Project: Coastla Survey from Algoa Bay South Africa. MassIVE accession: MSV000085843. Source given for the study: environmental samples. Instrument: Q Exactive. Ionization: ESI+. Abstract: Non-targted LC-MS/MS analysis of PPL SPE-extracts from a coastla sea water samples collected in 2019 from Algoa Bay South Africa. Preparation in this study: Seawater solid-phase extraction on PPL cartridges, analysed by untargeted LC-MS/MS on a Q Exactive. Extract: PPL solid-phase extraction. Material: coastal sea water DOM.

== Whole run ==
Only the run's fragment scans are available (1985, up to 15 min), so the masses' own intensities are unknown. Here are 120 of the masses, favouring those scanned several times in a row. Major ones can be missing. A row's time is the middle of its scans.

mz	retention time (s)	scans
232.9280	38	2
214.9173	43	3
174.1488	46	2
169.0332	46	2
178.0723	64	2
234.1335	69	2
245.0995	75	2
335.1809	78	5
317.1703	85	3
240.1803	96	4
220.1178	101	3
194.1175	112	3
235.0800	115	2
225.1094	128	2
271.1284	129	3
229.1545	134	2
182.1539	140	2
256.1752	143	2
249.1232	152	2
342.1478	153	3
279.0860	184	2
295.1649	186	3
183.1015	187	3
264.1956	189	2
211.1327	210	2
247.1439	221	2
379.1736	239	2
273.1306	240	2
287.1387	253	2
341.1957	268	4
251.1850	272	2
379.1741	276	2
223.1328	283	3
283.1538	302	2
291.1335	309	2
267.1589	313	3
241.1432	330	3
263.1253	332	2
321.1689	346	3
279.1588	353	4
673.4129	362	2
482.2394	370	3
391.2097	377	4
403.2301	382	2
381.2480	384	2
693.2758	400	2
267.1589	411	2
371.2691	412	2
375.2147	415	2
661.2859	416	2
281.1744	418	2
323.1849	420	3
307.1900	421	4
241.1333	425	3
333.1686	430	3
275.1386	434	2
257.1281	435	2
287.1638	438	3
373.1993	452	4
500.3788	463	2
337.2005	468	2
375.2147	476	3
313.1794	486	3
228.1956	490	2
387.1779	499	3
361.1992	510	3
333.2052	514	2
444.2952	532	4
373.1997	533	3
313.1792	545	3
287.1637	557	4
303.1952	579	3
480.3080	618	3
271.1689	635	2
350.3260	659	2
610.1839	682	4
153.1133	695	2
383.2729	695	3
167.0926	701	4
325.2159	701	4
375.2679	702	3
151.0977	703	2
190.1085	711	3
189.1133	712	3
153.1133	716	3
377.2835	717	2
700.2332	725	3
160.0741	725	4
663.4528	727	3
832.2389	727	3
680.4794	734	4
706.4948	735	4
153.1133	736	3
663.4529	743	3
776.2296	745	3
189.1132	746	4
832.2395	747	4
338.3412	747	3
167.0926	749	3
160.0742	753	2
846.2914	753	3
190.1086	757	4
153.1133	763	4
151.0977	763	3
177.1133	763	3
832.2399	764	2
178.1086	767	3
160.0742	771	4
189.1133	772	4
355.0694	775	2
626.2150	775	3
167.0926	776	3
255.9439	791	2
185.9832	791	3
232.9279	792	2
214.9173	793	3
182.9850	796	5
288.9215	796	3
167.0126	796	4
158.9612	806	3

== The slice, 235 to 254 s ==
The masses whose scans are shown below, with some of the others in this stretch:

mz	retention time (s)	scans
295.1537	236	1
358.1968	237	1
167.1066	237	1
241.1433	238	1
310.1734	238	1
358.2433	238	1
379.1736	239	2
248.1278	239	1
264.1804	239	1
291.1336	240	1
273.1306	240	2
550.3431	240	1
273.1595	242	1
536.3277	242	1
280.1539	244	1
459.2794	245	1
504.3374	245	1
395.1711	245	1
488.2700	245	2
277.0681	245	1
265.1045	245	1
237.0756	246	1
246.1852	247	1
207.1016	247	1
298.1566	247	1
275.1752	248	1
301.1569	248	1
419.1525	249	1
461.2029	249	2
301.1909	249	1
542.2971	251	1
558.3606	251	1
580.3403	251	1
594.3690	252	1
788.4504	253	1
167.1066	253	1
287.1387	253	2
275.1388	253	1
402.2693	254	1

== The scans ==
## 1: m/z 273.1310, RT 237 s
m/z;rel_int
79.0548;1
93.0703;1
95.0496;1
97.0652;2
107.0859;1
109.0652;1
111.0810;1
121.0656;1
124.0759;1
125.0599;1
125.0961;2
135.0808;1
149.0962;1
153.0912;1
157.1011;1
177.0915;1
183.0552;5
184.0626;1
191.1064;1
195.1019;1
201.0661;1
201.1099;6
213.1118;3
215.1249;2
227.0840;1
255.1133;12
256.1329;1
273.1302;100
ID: Likely formula C11H22O6 ([M+Na]+, ion C11H22NaO6+). Another ion of the same compound would help confirm this. Confidence 0.80.
Peaks: 79.0548: C6H7+; 93.0703: C7H9+; 95.0496: C6H7O+; 97.0652: C6H9O+; 107.0859: C8H11+; 109.0652: C7H9O+; 111.0810: C7H11O+; 121.0656: C8H9O+; 125.0599: C7H9O2+; 125.0961: C8H13O+; 135.0808: C9H11O+; 149.0962: C10H13O+; 153.0912: C9H13O2+; 177.0915: C11H13O2+; 195.1019: C11H15O3+; 201.1099: C8H18NaO4+ (loss of C3H4O2); 213.1118: C11H17O4+; 215.1249: C9H20NaO4+ (loss of C2H2O2); 273.1302: C11H22NaO6+ precursor

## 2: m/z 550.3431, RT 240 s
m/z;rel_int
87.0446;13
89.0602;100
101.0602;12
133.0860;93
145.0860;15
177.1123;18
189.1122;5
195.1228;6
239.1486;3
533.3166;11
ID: Tentatively OCCOCCOCCOCC(COCCOCCO)(COCCOCCO)COCCOCCO or a related isomer (C23H48O13, [M+NH4]+). Confidence 0.52.
Peaks: 87.0446: C4H7O2+; 89.0602: C4H9O2+; 101.0602: C5H9O2+; 133.0860: C6H13O3+; 145.0860: C7H13O3+; 177.1123: C8H17O4+; 189.1122: C9H17O4+; 195.1228: C8H19O5+; 533.3166: C23H49O13+ (loss of NH3)

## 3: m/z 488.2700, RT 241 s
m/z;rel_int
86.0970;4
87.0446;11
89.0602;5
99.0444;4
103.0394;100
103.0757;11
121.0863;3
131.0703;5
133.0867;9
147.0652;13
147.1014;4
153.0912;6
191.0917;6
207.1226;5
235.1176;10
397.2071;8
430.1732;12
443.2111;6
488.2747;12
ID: Likely formula C20H38O12 ([M+NH4]+, ion C20H42NO12+). Confidence 0.88.
Candidates for C20H38O12 [M+NH4]+, with the chance of each: CCOC(=O)COCCOCCOCCOCCOCCOCCOCCOCC(=O)O (in silico) 0.15; COC(=O)CCOCCOCCOCCOCCOCCOCCOCCOCC(=O)O 0.13; COC(=O)COCCOCCOCCOCCOCCOCCOCCOCC(=O)OC 0.04; CC(=O)OCCOCCOCCOCCOCCOCCOCCOCCOCC(=O)O 0.03; something else 0.65
Peaks: 87.0446: C4H7O2+; 89.0602: C4H9O2+; 103.0394: C4H7O3+; 103.0757: C5H11O2+; 131.0703: C6H11O3+; 133.0867: C6H13O3+; 147.0652: C6H11O4+; 153.0912: C9H13O2+; 191.0917: C8H15O5+; 207.1226: C9H19O5+; 235.1176: C10H19O6+; 397.2071: C17H33O10+ (loss of C3H9NO2); 488.2747: C20H42NO12+ precursor

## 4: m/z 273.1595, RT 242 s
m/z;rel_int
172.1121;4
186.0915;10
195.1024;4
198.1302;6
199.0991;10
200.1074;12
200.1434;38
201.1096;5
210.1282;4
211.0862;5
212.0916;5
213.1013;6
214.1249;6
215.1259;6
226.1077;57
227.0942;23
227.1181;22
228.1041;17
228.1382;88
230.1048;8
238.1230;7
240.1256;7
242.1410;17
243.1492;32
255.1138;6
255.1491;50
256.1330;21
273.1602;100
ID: Ion formula C16H21N2O2+; adduct and structure open. Confidence 1.00.
Peaks: 172.1121: C12H14N+ (loss of C4H7NO2); 186.0915: C12H12NO+ (loss of C4H9NO); 199.0991: C13H13NO+•; 200.1074: C13H14NO+ (loss of C3H7NO); 200.1434: C14H18N+ (loss of C2H3NO2); 210.1282: C15H16N+ (loss of CH5NO2); 211.0862: C13H11N2O+; 227.0942: C14H13NO2+•; 227.1181: C14H15N2O+ (loss of C2H6O); 228.1382: C15H18NO+ (loss of CH3NO); 238.1230: C16H16NO+ (loss of H2O + NH3); 242.1410: C15H18N2O+•; 243.1492: C15H19N2O+ (loss of CH2O); 255.1491: C16H19N2O+ (loss of H2O); 256.1330: C16H18NO2+ (loss of NH3); 273.1602: C16H21N2O2+ precursor

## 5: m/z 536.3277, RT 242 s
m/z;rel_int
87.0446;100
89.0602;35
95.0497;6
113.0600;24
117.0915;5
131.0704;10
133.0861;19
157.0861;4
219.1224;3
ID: Likely formula C22H46O13 ([M+NH4]+, ion C22H50NO13+). Confidence 0.84. Class: Organooxygen compounds.
Peaks: 87.0446: C4H7O2+; 89.0602: C4H9O2+; 95.0497: C6H7O+; 113.0600: C6H9O2+; 117.0915: C6H13O2+; 131.0704: C6H11O3+; 133.0861: C6H13O3+

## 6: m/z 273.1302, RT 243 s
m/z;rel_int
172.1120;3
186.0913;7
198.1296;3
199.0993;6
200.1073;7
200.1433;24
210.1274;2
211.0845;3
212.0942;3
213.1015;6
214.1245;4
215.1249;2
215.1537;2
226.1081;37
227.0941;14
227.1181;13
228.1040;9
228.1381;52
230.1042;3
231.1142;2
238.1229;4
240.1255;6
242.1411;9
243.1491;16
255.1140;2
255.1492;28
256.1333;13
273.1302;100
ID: Ion formula C11H22NaO6+; adduct and structure open. Another ion of the same compound would help confirm this. Much of the strong signal is not assigned to this ion.

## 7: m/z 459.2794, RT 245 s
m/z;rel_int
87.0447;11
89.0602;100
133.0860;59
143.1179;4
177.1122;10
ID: Likely decaethylene glycol, OCCOCCOCCOCCOCCOCCOCCOCCOCCOCCO (C20H42O11, [M+H]+). Confidence 0.89. Class: Organooxygen compounds.
Candidates for C20H42O11 [M+H]+, with the chance of each: decaethylene glycol, OCCOCCOCCOCCOCCOCCOCCOCCOCCOCCO 0.89; something else 0.11
Peaks: 87.0447: C4H7O2+; 89.0602: C4H9O2+ (piece *CCOCCO); 133.0860: C6H13O3+ (piece *CCOCCOCCO); 177.1122: C8H17O4+ (piece *CCOCCOCCOCCO)

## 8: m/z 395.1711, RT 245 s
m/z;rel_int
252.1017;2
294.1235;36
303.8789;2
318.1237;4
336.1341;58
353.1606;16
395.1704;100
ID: Likely formula C21H22N4O4 ([M+H]+, ion C21H23N4O4+). Confidence 0.94.
Peaks: 294.1235: C17H16N3O2+ (loss of C4H7NO2); 318.1237: C19H16N3O2+ (loss of C2H7NO2); 336.1341: C19H18N3O3+ (loss of C2H5NO); 353.1606: C19H21N4O3+ (loss of C2H2O); 395.1704: C21H23N4O4+ precursor

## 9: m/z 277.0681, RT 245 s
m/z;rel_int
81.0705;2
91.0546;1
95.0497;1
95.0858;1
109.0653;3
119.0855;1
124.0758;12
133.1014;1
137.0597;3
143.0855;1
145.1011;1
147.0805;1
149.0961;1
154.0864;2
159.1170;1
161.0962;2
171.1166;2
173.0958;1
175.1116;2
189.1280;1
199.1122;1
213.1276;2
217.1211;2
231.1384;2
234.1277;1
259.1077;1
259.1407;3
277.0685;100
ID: Ion formula C12H14NaO6+; adduct and structure open. This scan alone may not settle the call.

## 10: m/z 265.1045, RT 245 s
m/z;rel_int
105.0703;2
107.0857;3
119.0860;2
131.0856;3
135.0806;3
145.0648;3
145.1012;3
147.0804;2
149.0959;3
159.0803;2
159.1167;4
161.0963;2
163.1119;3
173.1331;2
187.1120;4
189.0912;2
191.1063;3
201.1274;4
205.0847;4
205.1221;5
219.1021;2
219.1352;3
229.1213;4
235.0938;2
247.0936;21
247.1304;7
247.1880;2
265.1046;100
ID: Ion formula probably C12H18NaO5+. Confidence 0.84.
Peaks: 105.0703: C8H9+ (loss of C4H9NaO5); 107.0857: C8H11+ (loss of C4H7NaO5); 119.0860: C9H11+ (loss of C3H7NaO5); 131.0856: C10H11+; 135.0806: C9H11O+ (loss of C3H7NaO4); 145.0648: C10H9O+; 145.1012: C11H13+; 147.0804: C10H11O+; 149.0959: C10H13O+ (loss of C2H5NaO4); 159.0803: C11H11O+; 161.0963: C11H13O+; 163.1119: C11H15O+ (loss of CH3NaO4); 189.0912: C12H13O2+; 191.1063: C12H15O2+; 205.0847: C10H14NaO3+ (loss of C2H4O2); 235.0938: C11H16NaO4+ (loss of CH2O); 247.0936: C12H16NaO4+ (loss of H2O); 265.1046: C12H18NaO5+ precursor

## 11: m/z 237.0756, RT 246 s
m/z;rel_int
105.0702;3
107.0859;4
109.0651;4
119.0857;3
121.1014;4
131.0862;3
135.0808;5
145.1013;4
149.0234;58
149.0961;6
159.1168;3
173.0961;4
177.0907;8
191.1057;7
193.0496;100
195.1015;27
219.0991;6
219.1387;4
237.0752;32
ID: Ion formula C12H13O5+; adduct and structure open. Confidence 0.97.
Candidates, with the chance of each: Bis(2-Hydroxyethyl) terephthalate, O=C(OCCO)c1ccc(C(=O)OCCO)cc1 as [M+H-H2O]+ 0.25; O=C1OCCOCCOC(=O)c2ccccc21 as [M+H]+ 0.08; O=C1OCCOCCOC(=O)c2cccc1c2 as [M+H]+ 0.07; O=C1OCCOCCOC(=O)c2ccc1cc2 as [M+H]+ 0.07; something else 0.53
Peaks: 107.0859: C8H11+ (loss of C4H2O5); 109.0651: C7H9O+ (loss of C5H4O4); 135.0808: C9H11O+ (loss of C3H2O4); 149.0234: C8H5O3+ (loss of C4H8O2); 149.0961: C10H13O+ (loss of C2O4); 193.0496: C10H9O4+ (loss of C2H4O); 237.0752: C12H13O5+ precursor

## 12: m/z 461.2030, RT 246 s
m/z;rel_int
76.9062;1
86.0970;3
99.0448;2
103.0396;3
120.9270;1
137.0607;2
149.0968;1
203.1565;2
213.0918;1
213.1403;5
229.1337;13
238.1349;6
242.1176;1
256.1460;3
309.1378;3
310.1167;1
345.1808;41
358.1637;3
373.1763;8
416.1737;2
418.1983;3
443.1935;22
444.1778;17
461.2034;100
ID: Likely formula C22H28N4O7 ([M+H]+, ion C22H29N4O7+). Confidence 0.84. Class: Pteridines and derivatives.
Peaks: 86.0970: C5H12N+; 99.0448: C5H7O2+; 103.0396: C4H7O3+; 137.0607: C8H9O2+; 229.1337: C14H17N2O+; 238.1349: C15H16N3+; 345.1808: C19H25N2O4+ (loss of C3H4N2O3); 373.1763: C20H25N2O5+ (loss of C2H4N2O2); 418.1983: C21H28N3O6+ (loss of HNCO); 443.1935: C22H27N4O6+ (loss of H2O); 444.1778: C22H26N3O7+ (loss of NH3); 461.2034: C22H29N4O7+ precursor

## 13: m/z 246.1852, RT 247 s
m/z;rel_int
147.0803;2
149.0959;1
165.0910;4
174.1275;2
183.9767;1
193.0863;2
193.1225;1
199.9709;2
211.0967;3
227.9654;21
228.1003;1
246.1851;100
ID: Ion formula probably C16H24NO+.

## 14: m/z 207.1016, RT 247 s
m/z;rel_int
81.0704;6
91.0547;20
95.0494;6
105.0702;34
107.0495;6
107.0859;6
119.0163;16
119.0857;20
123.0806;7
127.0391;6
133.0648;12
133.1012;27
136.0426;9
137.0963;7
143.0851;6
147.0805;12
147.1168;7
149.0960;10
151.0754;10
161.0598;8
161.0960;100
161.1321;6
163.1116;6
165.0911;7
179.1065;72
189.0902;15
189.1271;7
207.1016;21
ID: Ion formula C12H15O3+; adduct and structure open. Confidence 1.00.
Peaks: 81.0704: C6H9+ (loss of C6H6O3); 91.0547: C7H7+ (loss of C5H8O3); 95.0494: C6H7O+ (loss of C6H8O2); 105.0702: C8H9+ (loss of C4H6O3); 107.0495: C7H7O+ (loss of C5H8O2); 107.0859: C8H11+ (loss of C4H4O3); 119.0857: C9H11+ (loss of C3H4O3); 123.0806: C8H11O+ (loss of C4H4O2); 127.0391: C6H7O3+ (loss of C6H8); 133.0648: C9H9O+ (loss of C3H6O2); 133.1012: C10H13+ (loss of C2H2O3); 137.0963: C9H13O+ (loss of C3H2O2); 143.0851: C11H11+ (loss of CH2O2 + H2O); 147.0805: C10H11O+ (loss of C2H4O2); 149.0960: C10H13O+ (loss of C2H2O2); 151.0754: C9H11O2+ (loss of C3H4O); 161.0598: C10H9O2+ (loss of C2H6O); 161.0960: C11H13O+ (loss of CH2O2); 163.1116: C11H15O+ (loss of CO2); 165.0911: C10H13O2+ (loss of C2H2O); 179.1065: C11H15O2+ (loss of CO); 207.1016: C12H15O3+ precursor

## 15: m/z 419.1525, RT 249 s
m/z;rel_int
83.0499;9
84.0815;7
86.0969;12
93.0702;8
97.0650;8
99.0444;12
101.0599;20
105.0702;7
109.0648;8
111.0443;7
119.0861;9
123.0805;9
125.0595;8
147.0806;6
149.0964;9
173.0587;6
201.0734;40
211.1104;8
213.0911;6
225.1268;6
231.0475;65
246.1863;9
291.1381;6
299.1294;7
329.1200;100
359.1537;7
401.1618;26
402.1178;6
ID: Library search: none. Formula: undetermined. Small ions: 149.0964 C10H13O+, 125.0595 C7H9O2+, 123.0805 C8H11O+, 119.0861 C9H11+, 111.0443 C6H7O2+, 109.0648 C7H9O+, 105.0702 C8H9+, 101.0599 C5H9O2+, 99.0444 C5H7O2+, 97.0650 C6H9O+, 93.0702 C7H9+, 86.0969 C5H12N+, 84.0815 C5H10N+, 83.0499 C5H7O+.

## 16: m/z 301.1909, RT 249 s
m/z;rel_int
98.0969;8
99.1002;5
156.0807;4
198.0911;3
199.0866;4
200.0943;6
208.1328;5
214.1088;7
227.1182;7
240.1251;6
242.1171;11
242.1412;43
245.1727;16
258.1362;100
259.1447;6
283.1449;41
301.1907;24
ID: Likely formula C18H24N2O2 ([M+H]+, ion C18H25N2O2+). Confidence 0.89.
Peaks: 98.0969: C6H12N+; 208.1328: C12H18NO2+ (loss of C6H7N); 227.1182: C14H15N2O+ (loss of C4H10O); 242.1171: C15H16NO2+ (loss of C3H9N); 242.1412: C15H18N2O+•; 258.1362: C15H18N2O2+•; 259.1447: C15H19N2O2+ (loss of C3H6); 301.1907: C18H25N2O2+ precursor

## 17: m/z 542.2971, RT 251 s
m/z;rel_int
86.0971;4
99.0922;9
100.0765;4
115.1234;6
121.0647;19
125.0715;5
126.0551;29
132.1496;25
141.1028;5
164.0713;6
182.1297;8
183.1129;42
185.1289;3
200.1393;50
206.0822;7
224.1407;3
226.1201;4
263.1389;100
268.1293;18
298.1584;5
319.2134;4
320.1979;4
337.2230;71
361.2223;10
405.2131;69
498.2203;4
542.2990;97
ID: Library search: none. Formula candidates: C28H40N5O6+ 0.12. Small ions: 141.1028 C7H13N2O+, 132.1496 C6H18N3+, 126.0551 C6H8NO2+, 121.0647 C8H9O+, 115.1234 C6H15N2+, 99.0922 C5H11N2+.

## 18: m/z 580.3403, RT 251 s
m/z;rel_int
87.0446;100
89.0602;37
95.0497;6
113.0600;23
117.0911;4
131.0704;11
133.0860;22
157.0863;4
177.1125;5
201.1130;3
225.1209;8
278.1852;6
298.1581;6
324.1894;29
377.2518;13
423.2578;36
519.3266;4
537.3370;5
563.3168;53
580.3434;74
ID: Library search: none. Formula: undetermined. Small ions: 133.0860 C6H13O3+, 131.0704 C6H11O3+, 113.0600 C6H9O2+, 95.0497 C6H7O+, 89.0602 C4H9O2+, 87.0446 C4H7O2+.

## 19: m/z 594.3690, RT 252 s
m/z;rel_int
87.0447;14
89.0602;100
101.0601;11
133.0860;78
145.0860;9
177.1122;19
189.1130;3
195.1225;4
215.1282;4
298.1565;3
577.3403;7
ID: Likely formula C25H52O14 ([M+NH4]+, ion C25H56NO14+). Confidence 0.96.
Candidates for C25H52O14 [M+NH4]+, with the chance of each: OCCOCCOCCOCCOCCOCCOCC(O)COCCOCCOCCOCCOCCO (in silico) 0.07; OCCOCCOCCOCCOCCOCCOCCOCCOCCOCCOCCOCC(O)CO (in silico) 0.05; COC(O)COCCOCCOCCOCCOCCOCCOCCOCCOCCOCCOCCO 0.04; OCCOCCOCCOCCOCCOCCOCCOCC(O)COCCOCCOCCOCCO (in silico) 0.03; something else 0.81
Peaks: 87.0447: C4H7O2+; 89.0602: C4H9O2+; 101.0601: C5H9O2+; 133.0860: C6H13O3+; 145.0860: C7H13O3+; 177.1122: C8H17O4+; 195.1225: C8H19O5+

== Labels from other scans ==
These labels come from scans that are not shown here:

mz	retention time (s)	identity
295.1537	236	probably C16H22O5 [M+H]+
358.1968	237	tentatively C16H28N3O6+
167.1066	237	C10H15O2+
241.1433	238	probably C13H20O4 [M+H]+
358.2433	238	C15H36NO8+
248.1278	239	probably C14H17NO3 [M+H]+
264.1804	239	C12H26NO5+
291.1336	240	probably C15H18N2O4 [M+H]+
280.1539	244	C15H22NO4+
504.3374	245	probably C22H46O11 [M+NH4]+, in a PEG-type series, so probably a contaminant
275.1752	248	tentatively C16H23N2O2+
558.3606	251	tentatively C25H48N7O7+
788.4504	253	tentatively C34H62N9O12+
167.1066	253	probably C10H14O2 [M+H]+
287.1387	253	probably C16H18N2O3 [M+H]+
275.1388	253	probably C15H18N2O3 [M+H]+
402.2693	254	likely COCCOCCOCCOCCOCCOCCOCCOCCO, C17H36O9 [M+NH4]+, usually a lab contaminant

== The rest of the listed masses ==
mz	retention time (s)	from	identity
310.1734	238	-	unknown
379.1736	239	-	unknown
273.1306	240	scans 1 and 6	probably C11H22O6 [M+Na]+
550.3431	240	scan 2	tentatively OCCOCCOCCOCC(COCCOCCO)(COCCOCCO)COCCOCCO or an isomer, C23H48O13 [M+NH4]+, usually a lab contaminant
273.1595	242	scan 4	C16H21N2O2+
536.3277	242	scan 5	probably C22H46O13 [M+NH4]+
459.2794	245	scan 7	likely decaethylene glycol, C20H42O11 [M+H]+, usually a lab contaminant
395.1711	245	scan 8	probably C21H22N4O4 [M+H]+
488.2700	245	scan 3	probably C20H38O12 [M+NH4]+
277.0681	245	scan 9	probably C12H14NaO6+
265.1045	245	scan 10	tentatively C12H18NaO5+
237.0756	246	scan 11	C12H13O5+
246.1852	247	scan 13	tentatively C16H24NO+
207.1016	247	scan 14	C12H15O3+
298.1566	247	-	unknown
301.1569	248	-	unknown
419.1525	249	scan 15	unknown
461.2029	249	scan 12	probably C22H28N4O7 [M+H]+
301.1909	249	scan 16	probably C18H24N2O2 [M+H]+
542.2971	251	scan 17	unknown
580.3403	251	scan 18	unknown
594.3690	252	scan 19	probably C25H52O14 [M+NH4]+, in a PEG-type series, so probably a contaminant